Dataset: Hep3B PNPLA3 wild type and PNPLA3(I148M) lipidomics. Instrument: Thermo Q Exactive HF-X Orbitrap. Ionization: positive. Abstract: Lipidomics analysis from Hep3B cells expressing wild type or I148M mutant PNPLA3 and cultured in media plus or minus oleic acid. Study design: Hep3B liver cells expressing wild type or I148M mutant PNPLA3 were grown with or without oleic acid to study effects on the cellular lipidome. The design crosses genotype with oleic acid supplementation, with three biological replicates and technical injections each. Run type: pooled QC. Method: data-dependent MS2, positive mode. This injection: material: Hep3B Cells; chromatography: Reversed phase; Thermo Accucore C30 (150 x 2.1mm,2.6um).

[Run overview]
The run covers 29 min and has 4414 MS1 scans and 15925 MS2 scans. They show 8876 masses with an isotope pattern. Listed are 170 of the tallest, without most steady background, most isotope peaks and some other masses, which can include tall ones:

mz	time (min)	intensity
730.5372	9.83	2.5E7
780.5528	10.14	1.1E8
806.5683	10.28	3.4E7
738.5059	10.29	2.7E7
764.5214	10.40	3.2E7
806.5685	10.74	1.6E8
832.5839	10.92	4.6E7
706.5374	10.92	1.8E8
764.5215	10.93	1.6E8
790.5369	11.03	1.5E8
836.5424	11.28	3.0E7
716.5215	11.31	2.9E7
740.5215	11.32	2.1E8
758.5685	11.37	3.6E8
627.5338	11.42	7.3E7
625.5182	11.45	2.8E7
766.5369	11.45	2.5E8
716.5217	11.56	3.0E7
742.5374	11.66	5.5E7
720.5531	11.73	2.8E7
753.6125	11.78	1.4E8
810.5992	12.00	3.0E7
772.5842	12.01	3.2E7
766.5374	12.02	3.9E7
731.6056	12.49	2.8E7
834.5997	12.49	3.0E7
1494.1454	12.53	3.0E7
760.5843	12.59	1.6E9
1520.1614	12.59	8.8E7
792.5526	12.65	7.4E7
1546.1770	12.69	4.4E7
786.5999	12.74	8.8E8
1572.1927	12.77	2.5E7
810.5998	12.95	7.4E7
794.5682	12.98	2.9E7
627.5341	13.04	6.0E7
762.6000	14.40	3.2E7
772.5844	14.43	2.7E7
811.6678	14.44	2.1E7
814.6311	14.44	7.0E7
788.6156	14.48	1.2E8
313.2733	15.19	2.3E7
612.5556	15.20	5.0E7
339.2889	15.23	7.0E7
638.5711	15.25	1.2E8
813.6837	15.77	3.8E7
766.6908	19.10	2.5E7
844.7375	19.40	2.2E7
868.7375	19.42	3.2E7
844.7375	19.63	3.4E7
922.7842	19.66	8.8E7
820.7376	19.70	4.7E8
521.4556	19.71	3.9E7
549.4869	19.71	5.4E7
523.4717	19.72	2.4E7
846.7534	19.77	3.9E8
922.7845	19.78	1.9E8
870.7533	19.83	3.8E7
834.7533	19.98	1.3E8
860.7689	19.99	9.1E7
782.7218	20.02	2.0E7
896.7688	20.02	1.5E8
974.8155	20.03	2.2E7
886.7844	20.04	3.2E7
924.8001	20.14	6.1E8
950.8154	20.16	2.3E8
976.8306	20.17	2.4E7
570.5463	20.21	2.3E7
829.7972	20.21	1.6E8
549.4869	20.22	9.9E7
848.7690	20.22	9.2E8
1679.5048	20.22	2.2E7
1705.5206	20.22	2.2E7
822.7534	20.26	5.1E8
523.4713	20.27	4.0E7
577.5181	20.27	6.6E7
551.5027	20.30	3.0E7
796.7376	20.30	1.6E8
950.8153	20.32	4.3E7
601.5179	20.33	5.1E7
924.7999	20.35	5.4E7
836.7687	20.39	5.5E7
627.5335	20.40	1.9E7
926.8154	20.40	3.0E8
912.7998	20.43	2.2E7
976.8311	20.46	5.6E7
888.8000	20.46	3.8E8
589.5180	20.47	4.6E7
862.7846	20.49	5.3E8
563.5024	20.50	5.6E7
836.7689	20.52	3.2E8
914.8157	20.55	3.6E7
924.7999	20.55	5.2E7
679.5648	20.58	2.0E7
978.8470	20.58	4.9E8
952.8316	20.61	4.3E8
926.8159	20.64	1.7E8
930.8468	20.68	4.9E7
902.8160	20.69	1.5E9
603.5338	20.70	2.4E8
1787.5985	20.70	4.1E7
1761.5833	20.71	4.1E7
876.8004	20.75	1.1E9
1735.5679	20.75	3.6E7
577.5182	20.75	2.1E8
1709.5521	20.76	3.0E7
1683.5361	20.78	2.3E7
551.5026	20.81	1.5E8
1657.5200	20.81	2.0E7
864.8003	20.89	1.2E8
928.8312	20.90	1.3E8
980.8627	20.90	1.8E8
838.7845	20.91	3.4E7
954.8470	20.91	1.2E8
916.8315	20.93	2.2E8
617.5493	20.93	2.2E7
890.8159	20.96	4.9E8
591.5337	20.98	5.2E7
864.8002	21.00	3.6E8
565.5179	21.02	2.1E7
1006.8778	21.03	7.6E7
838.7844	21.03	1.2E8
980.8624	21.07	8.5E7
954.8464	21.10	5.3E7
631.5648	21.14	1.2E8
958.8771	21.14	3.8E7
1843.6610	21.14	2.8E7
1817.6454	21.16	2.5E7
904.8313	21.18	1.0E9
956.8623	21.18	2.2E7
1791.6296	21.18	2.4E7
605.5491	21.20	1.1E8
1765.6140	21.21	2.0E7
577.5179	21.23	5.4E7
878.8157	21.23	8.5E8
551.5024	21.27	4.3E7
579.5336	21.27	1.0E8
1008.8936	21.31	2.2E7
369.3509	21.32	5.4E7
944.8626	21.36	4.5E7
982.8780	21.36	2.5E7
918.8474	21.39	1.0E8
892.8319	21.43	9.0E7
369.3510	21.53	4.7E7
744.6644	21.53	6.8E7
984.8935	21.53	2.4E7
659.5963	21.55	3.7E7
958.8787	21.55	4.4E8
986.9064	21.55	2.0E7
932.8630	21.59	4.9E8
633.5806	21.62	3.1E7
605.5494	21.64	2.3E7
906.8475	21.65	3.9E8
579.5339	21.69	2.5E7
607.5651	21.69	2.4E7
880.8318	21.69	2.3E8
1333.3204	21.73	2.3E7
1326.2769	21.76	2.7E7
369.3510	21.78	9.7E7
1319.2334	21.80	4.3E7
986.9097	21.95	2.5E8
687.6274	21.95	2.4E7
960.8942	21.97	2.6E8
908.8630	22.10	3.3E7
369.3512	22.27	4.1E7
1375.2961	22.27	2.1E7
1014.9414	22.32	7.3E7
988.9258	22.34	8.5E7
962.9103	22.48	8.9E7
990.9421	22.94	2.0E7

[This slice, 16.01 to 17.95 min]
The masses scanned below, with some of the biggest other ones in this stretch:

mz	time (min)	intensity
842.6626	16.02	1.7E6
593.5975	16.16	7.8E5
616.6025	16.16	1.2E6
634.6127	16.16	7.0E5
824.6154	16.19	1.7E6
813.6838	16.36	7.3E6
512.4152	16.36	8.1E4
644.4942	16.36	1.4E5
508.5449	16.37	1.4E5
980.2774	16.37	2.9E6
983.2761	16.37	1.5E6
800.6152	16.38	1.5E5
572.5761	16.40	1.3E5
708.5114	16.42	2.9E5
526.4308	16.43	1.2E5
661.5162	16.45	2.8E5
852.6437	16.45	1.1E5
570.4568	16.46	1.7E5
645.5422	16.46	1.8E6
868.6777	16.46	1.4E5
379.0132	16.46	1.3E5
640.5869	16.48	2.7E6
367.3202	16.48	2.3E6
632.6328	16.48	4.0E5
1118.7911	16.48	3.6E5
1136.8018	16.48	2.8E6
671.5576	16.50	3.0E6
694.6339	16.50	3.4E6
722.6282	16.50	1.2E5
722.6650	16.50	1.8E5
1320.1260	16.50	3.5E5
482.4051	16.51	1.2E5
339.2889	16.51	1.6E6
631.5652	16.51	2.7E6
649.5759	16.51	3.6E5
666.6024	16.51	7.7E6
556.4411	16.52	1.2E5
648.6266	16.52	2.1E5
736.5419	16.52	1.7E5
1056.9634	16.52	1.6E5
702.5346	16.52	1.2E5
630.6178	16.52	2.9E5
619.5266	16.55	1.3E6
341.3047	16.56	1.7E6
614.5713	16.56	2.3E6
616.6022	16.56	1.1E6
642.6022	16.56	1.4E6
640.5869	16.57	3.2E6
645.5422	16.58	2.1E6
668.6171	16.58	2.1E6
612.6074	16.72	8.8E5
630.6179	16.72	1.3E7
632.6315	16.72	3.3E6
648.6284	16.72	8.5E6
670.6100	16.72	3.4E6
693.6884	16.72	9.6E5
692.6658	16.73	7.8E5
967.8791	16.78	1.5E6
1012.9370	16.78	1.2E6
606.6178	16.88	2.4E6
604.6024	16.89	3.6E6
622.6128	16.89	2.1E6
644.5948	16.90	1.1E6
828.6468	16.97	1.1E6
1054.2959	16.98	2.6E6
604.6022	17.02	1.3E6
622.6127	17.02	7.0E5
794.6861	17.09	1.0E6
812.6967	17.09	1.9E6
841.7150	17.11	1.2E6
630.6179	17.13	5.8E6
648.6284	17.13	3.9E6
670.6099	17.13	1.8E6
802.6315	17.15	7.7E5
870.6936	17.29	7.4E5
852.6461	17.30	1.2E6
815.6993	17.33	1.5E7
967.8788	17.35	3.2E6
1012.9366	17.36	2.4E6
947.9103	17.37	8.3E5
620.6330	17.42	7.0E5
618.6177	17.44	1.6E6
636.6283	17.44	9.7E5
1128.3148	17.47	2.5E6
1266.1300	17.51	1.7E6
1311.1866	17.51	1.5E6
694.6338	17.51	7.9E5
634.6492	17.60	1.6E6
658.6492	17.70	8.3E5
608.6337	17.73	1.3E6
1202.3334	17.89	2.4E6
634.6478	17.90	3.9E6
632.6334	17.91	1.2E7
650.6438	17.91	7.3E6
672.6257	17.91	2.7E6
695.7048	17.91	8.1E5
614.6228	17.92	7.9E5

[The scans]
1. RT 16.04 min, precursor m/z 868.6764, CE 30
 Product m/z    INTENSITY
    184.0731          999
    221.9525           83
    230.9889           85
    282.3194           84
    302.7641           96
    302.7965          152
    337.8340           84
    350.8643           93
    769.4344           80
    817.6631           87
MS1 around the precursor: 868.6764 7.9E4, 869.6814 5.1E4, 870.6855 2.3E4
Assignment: [M+H]+ of PC 42:3, C50H94NO8P (rule-based lipid annotation).
Peaks: 184.0731: C5H15NO4P+

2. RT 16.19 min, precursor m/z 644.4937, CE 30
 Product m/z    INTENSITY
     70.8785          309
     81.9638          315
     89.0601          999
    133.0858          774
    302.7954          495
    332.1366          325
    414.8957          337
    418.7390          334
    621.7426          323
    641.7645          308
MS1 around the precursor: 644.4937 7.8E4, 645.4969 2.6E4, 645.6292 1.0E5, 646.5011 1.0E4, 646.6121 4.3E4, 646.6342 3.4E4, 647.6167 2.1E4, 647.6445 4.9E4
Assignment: Ion formula probably C32H70NO11+. Some main peaks are unassigned, so the spectrum may be mixed.

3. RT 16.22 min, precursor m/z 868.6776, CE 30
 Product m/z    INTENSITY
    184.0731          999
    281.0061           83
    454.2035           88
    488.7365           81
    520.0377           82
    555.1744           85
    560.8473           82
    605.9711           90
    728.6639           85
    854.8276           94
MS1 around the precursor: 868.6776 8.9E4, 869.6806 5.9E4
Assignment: phosphatidylcholine; PC 42:3; C50H94NO8P; [M+H]+.
Peaks: 184.0731: C5H15NO4P+

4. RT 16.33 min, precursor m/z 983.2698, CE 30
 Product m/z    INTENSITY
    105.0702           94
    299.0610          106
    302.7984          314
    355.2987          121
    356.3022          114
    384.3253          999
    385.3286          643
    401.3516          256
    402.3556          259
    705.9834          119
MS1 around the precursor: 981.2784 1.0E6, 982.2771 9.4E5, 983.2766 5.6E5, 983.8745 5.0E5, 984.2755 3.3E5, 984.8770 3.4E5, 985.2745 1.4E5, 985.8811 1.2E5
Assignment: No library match. No confident formula.

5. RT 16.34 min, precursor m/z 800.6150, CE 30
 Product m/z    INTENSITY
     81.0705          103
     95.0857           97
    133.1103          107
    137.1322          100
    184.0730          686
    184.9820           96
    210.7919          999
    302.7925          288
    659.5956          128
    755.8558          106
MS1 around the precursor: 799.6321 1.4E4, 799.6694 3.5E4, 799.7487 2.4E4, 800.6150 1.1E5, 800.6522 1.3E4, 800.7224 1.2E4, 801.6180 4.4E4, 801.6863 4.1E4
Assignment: Ion formula C45H87NO8P+; adduct and structure open. Some main peaks are unassigned, so the spectrum may be mixed.

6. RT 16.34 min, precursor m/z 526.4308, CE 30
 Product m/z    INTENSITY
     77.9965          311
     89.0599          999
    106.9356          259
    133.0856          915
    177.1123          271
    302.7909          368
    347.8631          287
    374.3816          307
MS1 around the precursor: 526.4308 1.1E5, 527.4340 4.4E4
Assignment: Ion formula probably C27H60NO8+. This spectrum alone may not be enough to confirm it.
Structure candidates for C27H56O8 [M+NH4]+, most likely first: CCCCCCCCCCCCCOCCOCCOCCOCCOCCOCCOCCO, p=0.13 | CC(C)CCCCCCCCCCOCCOCCOCCOCCOCCOCCOCCO, p=0.10 | none of these, p=0.77

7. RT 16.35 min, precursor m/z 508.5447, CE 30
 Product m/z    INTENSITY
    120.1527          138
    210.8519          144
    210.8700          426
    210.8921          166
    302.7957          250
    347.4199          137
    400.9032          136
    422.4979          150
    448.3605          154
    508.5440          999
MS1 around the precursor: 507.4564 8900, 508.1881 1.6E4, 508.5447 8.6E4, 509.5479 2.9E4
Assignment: Likely inorganic or metal-containing ion.

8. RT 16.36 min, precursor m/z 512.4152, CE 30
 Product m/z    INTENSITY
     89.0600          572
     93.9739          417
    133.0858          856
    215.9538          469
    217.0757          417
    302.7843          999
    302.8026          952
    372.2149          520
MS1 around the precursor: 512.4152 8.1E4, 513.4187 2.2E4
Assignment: Ion formula probably C26H58NO8+. Some main peaks are unassigned, so the spectrum may be mixed.

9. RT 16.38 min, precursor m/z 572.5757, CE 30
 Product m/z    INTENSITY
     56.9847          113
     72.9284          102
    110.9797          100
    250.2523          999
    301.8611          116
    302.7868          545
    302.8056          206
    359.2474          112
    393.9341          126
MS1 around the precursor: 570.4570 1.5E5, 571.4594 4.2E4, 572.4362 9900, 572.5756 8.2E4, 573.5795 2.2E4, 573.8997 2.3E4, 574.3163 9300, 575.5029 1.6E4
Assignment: Likely inorganic or metal-containing ion.

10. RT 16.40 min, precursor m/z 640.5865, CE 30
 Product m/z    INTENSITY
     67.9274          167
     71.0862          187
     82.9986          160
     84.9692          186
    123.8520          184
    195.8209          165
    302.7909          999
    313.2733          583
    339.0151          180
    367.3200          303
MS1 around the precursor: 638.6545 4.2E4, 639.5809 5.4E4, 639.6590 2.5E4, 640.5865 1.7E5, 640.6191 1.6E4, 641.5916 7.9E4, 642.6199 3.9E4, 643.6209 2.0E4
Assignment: Ion formula probably C39H78NO5+. Some main peaks are unassigned, so the spectrum may be mixed.

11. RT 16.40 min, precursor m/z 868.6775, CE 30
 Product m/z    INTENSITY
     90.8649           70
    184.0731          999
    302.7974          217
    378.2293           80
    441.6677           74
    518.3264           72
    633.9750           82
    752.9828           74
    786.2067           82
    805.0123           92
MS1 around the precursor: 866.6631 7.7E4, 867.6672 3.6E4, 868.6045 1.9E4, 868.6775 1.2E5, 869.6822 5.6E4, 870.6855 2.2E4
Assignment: phosphatidylcholine; PC 42:3; C50H94NO8P; [M+H]+.
Peaks: 518.3264: C26H49NO7P+ | 378.2293: C21H32NO5+ | 184.0731: C5H15NO4P+

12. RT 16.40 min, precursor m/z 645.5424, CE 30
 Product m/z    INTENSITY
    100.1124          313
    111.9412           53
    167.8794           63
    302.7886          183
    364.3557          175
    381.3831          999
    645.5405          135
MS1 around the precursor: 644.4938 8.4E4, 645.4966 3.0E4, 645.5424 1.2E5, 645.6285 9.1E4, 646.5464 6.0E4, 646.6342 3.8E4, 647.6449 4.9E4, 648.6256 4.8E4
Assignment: Appears at about the same time as scan 10, and together they fit one molecule, C39H74O5, as [M+NH4]+ there and [M+Na]+ here. So this ion is probably C39H74NaO5+.

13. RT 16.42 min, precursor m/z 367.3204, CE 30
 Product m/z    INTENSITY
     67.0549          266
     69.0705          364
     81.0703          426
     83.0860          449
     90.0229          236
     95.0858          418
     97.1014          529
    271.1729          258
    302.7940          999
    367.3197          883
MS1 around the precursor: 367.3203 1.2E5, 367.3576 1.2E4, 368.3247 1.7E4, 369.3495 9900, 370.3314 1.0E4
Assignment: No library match. No confident formula.

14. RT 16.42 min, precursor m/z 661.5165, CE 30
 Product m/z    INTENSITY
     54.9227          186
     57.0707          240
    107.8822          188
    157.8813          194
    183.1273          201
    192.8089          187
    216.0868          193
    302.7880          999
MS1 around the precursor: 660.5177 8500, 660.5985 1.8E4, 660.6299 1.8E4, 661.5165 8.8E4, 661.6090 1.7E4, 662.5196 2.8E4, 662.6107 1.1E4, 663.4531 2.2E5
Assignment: Comes out with scan 10, and together they fit one molecule, C39H74O5, as [M+NH4]+ there and [M+K]+ here. The ion is then C39H74KO5+.

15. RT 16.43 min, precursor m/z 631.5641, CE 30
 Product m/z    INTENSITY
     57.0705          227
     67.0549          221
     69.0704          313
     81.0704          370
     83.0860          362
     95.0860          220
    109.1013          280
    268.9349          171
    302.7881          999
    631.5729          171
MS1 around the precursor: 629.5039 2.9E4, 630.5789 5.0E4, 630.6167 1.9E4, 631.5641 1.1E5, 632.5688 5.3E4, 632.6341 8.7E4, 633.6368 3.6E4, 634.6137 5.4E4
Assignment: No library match. No confident formula.

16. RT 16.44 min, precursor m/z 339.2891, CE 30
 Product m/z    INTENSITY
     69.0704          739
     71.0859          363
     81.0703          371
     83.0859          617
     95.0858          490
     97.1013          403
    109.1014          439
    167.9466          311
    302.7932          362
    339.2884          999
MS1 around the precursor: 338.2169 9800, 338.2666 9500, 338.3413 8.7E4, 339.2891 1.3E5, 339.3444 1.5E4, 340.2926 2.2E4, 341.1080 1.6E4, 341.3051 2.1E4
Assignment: Ion formula C21H39O3+; adduct and structure open. May be an in-source fragment.
Peaks: 339.2884: precursor | 109.1014: C8H13+ | 97.1013: C7H13+ | 95.0858: C7H11+ | 83.0859: C6H11+ | 81.0703: C6H9+ | 71.0859: C5H11+ | 69.0704: C5H9+

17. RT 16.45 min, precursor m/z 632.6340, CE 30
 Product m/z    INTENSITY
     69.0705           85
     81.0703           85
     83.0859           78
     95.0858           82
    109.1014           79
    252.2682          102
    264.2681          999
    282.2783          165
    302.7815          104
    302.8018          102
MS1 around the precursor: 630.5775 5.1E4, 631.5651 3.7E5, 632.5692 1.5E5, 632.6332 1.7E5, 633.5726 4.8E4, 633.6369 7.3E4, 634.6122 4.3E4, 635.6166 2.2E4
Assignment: Lipid: Cer 18:1;O2/24:0 (C42H83NO3, [M+H-H2O]+).
Peaks: 252.2682: C17H34N+ | 109.1014: C8H13+ | 95.0858: C7H11+ | 83.0859: C6H11+ | 81.0703: C6H9+ | 69.0705: C5H9+

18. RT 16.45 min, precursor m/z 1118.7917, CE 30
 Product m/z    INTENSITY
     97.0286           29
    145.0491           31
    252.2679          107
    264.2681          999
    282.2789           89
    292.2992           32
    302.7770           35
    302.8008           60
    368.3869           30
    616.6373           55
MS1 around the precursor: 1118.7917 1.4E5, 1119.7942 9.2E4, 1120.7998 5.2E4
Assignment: Ion formula C60H112NO17+; adduct and structure open.

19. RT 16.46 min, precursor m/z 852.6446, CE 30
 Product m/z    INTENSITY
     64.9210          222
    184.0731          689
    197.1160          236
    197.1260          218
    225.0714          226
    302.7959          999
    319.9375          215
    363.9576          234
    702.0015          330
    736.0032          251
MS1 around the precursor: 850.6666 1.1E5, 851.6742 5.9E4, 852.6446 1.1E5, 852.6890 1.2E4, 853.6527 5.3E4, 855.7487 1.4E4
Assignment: The ion is best explained as C49H91NO8P+.
Peaks: 184.0731: C5H15NO4P+

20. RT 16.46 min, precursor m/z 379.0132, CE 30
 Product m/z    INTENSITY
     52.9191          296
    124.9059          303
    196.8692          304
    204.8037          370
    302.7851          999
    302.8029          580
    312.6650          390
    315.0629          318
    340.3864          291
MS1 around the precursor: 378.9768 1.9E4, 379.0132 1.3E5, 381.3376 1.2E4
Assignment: Likely inorganic or metal-containing ion.

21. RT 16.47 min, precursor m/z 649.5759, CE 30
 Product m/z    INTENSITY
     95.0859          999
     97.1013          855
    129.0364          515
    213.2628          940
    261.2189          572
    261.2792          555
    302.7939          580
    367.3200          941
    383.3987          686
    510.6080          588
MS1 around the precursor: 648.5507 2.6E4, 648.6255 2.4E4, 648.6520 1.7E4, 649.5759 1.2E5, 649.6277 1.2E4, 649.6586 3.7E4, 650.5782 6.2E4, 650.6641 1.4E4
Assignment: Ion formula probably C41H77O5+.

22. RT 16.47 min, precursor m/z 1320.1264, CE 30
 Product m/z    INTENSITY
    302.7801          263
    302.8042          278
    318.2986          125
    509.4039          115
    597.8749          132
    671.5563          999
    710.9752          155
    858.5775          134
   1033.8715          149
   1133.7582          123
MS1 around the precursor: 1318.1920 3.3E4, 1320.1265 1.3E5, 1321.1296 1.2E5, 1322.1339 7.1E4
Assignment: Comes out with scan 21, and the two masses fit one molecule, C41H76O5, as [M+H]+ there and [2M+Na]+ here. The ion is then C82H152NaO10+.

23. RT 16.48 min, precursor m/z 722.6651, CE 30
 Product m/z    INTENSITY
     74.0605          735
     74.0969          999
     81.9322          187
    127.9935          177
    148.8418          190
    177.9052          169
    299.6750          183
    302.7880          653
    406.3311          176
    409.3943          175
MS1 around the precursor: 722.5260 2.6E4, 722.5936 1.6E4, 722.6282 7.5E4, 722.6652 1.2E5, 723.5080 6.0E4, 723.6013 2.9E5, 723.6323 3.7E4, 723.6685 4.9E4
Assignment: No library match. No confident formula. The spectrum may be mixed.

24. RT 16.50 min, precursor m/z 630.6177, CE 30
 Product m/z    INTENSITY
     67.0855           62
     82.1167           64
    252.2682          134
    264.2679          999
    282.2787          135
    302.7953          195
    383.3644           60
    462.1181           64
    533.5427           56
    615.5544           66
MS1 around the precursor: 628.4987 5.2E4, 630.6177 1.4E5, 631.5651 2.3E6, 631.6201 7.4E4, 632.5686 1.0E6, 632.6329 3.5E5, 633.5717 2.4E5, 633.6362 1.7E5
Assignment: Lipid: Cer 18:1;O2/24:1 (C42H81NO3, [M+H-H2O]+).
Peaks: 252.2682: C17H34N+

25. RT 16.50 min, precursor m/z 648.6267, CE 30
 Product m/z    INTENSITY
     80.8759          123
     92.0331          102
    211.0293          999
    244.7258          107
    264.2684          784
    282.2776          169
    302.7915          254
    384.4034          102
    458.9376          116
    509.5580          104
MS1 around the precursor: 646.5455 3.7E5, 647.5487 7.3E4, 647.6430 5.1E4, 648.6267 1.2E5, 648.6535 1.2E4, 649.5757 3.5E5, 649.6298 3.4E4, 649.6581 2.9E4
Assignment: Ion formula probably C42H82NO3+. This scan alone may not settle the call. Some main peaks are unassigned, so the spectrum may be mixed.

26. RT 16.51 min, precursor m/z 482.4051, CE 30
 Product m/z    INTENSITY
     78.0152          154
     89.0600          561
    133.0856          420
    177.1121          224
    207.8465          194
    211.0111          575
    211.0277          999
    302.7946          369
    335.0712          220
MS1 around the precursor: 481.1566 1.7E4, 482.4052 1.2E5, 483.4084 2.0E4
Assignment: Ion formula probably C25H56NO7+. This spectrum alone may not be enough to confirm it.

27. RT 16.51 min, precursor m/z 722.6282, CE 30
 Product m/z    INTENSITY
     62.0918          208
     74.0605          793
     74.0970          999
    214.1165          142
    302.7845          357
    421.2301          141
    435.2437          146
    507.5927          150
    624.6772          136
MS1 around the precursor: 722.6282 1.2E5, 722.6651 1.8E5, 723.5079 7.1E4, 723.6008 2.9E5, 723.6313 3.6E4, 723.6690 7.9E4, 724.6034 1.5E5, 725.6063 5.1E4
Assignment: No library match. No confident formula. The spectrum may be mixed.

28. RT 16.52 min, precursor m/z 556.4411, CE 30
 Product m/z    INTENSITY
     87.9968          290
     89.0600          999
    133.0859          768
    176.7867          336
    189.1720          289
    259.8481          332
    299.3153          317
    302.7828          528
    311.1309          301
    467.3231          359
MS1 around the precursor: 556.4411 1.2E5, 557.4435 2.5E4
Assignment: Ion formula probably C28H62NO9+. Some main peaks are unassigned, so the spectrum may be mixed.

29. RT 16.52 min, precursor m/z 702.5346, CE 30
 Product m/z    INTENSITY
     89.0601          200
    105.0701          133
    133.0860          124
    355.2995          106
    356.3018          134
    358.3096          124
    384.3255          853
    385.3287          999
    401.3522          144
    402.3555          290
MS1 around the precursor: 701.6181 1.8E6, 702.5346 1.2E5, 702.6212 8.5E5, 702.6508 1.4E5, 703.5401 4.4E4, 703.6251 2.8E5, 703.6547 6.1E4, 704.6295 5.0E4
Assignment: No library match. No confident formula. The spectrum may be mixed.

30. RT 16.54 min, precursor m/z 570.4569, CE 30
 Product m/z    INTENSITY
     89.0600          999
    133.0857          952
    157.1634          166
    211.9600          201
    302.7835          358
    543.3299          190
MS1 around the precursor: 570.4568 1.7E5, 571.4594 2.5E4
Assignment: Ion formula probably C29H64NO9+.
Peaks: 133.0857: C6H13O3+ | 89.0600: C4H9O2+

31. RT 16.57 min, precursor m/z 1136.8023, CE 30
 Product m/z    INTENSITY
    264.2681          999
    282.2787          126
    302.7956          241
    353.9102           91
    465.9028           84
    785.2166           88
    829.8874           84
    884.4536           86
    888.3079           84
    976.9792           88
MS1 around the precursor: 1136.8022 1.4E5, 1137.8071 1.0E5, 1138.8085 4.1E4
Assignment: Ion formula probably C60H114NO18+.

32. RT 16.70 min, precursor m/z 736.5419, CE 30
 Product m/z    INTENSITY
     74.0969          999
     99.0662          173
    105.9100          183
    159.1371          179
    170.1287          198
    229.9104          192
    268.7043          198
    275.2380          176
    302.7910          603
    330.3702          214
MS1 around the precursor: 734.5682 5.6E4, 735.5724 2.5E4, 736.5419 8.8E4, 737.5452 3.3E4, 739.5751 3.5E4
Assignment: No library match. No confident formula.

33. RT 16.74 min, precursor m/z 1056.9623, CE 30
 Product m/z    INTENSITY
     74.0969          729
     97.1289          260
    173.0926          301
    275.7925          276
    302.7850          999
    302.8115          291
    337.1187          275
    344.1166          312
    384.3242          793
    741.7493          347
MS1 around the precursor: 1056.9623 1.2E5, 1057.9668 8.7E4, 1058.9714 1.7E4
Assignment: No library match. No confident formula.

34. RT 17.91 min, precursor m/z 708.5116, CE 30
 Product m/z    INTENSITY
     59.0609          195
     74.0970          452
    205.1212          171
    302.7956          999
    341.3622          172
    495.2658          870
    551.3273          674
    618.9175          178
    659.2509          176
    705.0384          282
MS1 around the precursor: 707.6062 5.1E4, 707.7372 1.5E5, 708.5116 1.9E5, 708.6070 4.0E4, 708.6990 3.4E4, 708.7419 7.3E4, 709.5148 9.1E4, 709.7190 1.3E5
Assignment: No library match. No confident formula.

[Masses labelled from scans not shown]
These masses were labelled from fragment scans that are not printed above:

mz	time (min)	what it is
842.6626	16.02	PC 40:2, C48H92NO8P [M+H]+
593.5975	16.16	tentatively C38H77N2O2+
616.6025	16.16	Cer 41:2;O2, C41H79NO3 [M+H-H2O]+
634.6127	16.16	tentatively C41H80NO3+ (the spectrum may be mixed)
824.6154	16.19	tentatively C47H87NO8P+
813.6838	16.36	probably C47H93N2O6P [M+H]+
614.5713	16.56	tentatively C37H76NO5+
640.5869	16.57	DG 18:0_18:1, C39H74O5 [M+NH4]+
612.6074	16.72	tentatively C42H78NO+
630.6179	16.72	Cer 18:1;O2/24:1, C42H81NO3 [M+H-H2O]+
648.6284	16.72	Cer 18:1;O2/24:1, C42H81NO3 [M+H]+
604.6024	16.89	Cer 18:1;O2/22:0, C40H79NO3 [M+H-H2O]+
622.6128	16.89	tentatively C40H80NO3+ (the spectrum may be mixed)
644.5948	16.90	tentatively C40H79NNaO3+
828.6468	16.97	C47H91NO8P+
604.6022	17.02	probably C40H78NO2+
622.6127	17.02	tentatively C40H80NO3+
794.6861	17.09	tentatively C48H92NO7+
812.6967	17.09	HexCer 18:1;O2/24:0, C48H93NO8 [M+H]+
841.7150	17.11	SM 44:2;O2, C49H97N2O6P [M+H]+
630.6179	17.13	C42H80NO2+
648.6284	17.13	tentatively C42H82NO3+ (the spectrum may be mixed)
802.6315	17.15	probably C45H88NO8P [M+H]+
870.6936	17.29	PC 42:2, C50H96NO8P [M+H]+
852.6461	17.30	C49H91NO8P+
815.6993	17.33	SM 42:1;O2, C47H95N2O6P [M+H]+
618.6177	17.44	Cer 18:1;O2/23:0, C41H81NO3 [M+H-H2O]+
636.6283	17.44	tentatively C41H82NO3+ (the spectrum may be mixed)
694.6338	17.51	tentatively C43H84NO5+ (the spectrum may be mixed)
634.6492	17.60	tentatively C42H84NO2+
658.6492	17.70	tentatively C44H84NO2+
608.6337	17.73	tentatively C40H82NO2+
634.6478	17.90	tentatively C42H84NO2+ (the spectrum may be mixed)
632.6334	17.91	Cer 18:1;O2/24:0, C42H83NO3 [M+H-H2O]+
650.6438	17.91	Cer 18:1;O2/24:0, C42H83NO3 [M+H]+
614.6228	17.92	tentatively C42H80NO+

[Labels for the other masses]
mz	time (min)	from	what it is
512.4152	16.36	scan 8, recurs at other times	tentatively C26H58NO8+ (the spectrum may be mixed) (perhaps background, or a peak's tail)
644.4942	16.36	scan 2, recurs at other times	tentatively C32H70NO11+ (the spectrum may be mixed) (perhaps background, or a peak's tail)
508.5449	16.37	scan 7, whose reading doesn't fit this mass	unlabelled
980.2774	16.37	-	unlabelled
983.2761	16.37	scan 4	unlabelled
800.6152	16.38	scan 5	probably C45H87NO8P+ (the spectrum may be mixed)
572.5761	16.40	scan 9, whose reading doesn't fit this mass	unlabelled
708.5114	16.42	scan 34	unlabelled
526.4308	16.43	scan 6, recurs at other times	tentatively C27H60NO8+ (perhaps background, or a peak's tail)
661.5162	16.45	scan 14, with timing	probably [M+K]+ of the molecule that gives 640.5869 (tentatively C39H74O5)
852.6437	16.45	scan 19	C49H91NO8P+
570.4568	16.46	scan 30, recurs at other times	tentatively C29H64NO9+ (perhaps background, or a peak's tail)
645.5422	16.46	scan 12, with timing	probably [M+Na]+ of the molecule that gives 640.5869 (tentatively C39H74O5)
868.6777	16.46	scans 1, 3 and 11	PC 42:3, C50H94NO8P [M+H]+
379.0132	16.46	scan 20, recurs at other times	probably an inorganic or metal-containing ion (perhaps background, or a peak's tail)
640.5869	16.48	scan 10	tentatively C39H78NO5+ (the spectrum may be mixed), which with 645.5422 and 661.5162 fits [M+NH4]+ of C39H74O5
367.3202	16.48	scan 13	unlabelled
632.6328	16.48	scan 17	Cer 18:1;O2/24:0, C42H83NO3 [M+H-H2O]+
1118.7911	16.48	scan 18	probably C60H112NO17+
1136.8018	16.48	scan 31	tentatively C60H114NO18+
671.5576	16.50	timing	probably [M+Na]+ of the molecule that gives 649.5759 (tentatively C41H76O5)
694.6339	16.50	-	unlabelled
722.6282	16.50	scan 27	unlabelled
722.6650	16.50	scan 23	unlabelled
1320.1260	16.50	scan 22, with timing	probably [2M+Na]+ of the molecule that gives 649.5759 (tentatively C41H76O5)
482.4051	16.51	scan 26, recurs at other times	tentatively C25H56NO7+ (perhaps background, or a peak's tail)
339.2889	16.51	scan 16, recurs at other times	C21H39O3+ (perhaps background, or a peak's tail)
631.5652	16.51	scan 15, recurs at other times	unlabelled (perhaps background, or a peak's tail)
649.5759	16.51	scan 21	tentatively C41H77O5+, which with 671.5576, 666.6024 and 1320.1260 fits [M+H]+ of C41H76O5
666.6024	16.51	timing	probably [M+NH4]+ of the molecule that gives 649.5759 (tentatively C41H76O5)
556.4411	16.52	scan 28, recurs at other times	tentatively C28H62NO9+ (the spectrum may be mixed) (perhaps background, or a peak's tail)
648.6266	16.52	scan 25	tentatively C42H82NO3+ (the spectrum may be mixed)
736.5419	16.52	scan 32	unlabelled
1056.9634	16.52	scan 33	unlabelled
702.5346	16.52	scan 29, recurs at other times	unlabelled (perhaps background, or a peak's tail)
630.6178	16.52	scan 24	Cer 18:1;O2/24:1, C42H81NO3 [M+H-H2O]+
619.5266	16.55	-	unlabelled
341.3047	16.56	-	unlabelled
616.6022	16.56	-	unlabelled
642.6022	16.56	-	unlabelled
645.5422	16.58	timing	probably [M+Na]+ of the molecule that gives 640.5869 (DG 18:0_18:1)
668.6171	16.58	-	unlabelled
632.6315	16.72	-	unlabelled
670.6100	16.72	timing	probably [M+Na]+ of the molecule that gives 648.6284 (Cer 18:1;O2/24:1)
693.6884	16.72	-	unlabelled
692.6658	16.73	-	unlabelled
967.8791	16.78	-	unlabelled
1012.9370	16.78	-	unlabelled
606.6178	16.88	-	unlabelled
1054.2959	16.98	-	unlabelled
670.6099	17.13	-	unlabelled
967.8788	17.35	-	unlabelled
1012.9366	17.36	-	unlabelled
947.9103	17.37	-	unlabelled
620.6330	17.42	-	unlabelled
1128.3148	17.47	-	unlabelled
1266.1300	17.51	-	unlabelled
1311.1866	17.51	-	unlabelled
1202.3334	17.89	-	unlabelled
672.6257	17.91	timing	probably [M+Na]+ of the molecule that gives 650.6438 (Cer 18:1;O2/24:0)
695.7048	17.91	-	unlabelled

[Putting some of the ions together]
- At 16.48 min, 3 masses probably come from one molecule, C39H74O5: 640.5869 [M+NH4]+, 645.5422 [M+Na]+ and 661.5162 [M+K]+.
- At 16.51 min, 4 masses probably come from one molecule, C41H76O5: 649.5759 [M+H]+, 671.5576 [M+Na]+, 666.6024 [M+NH4]+ and 1320.1260 [2M+Na]+.
- At 16.57 min, 2 masses probably come from one molecule, DG 18:0_18:1 (C39H74O5): 640.5869 [M+NH4]+ and 645.5422 [M+Na]+.
- At 16.72 min, 2 masses probably come from one molecule, Cer 18:1;O2/24:1 (C42H81NO3): 648.6284 [M+H]+ and 670.6100 [M+Na]+.
- At 17.91 min, 2 masses probably come from one molecule, Cer 18:1;O2/24:0 (C42H83NO3): 650.6438 [M+H]+ and 672.6257 [M+Na]+.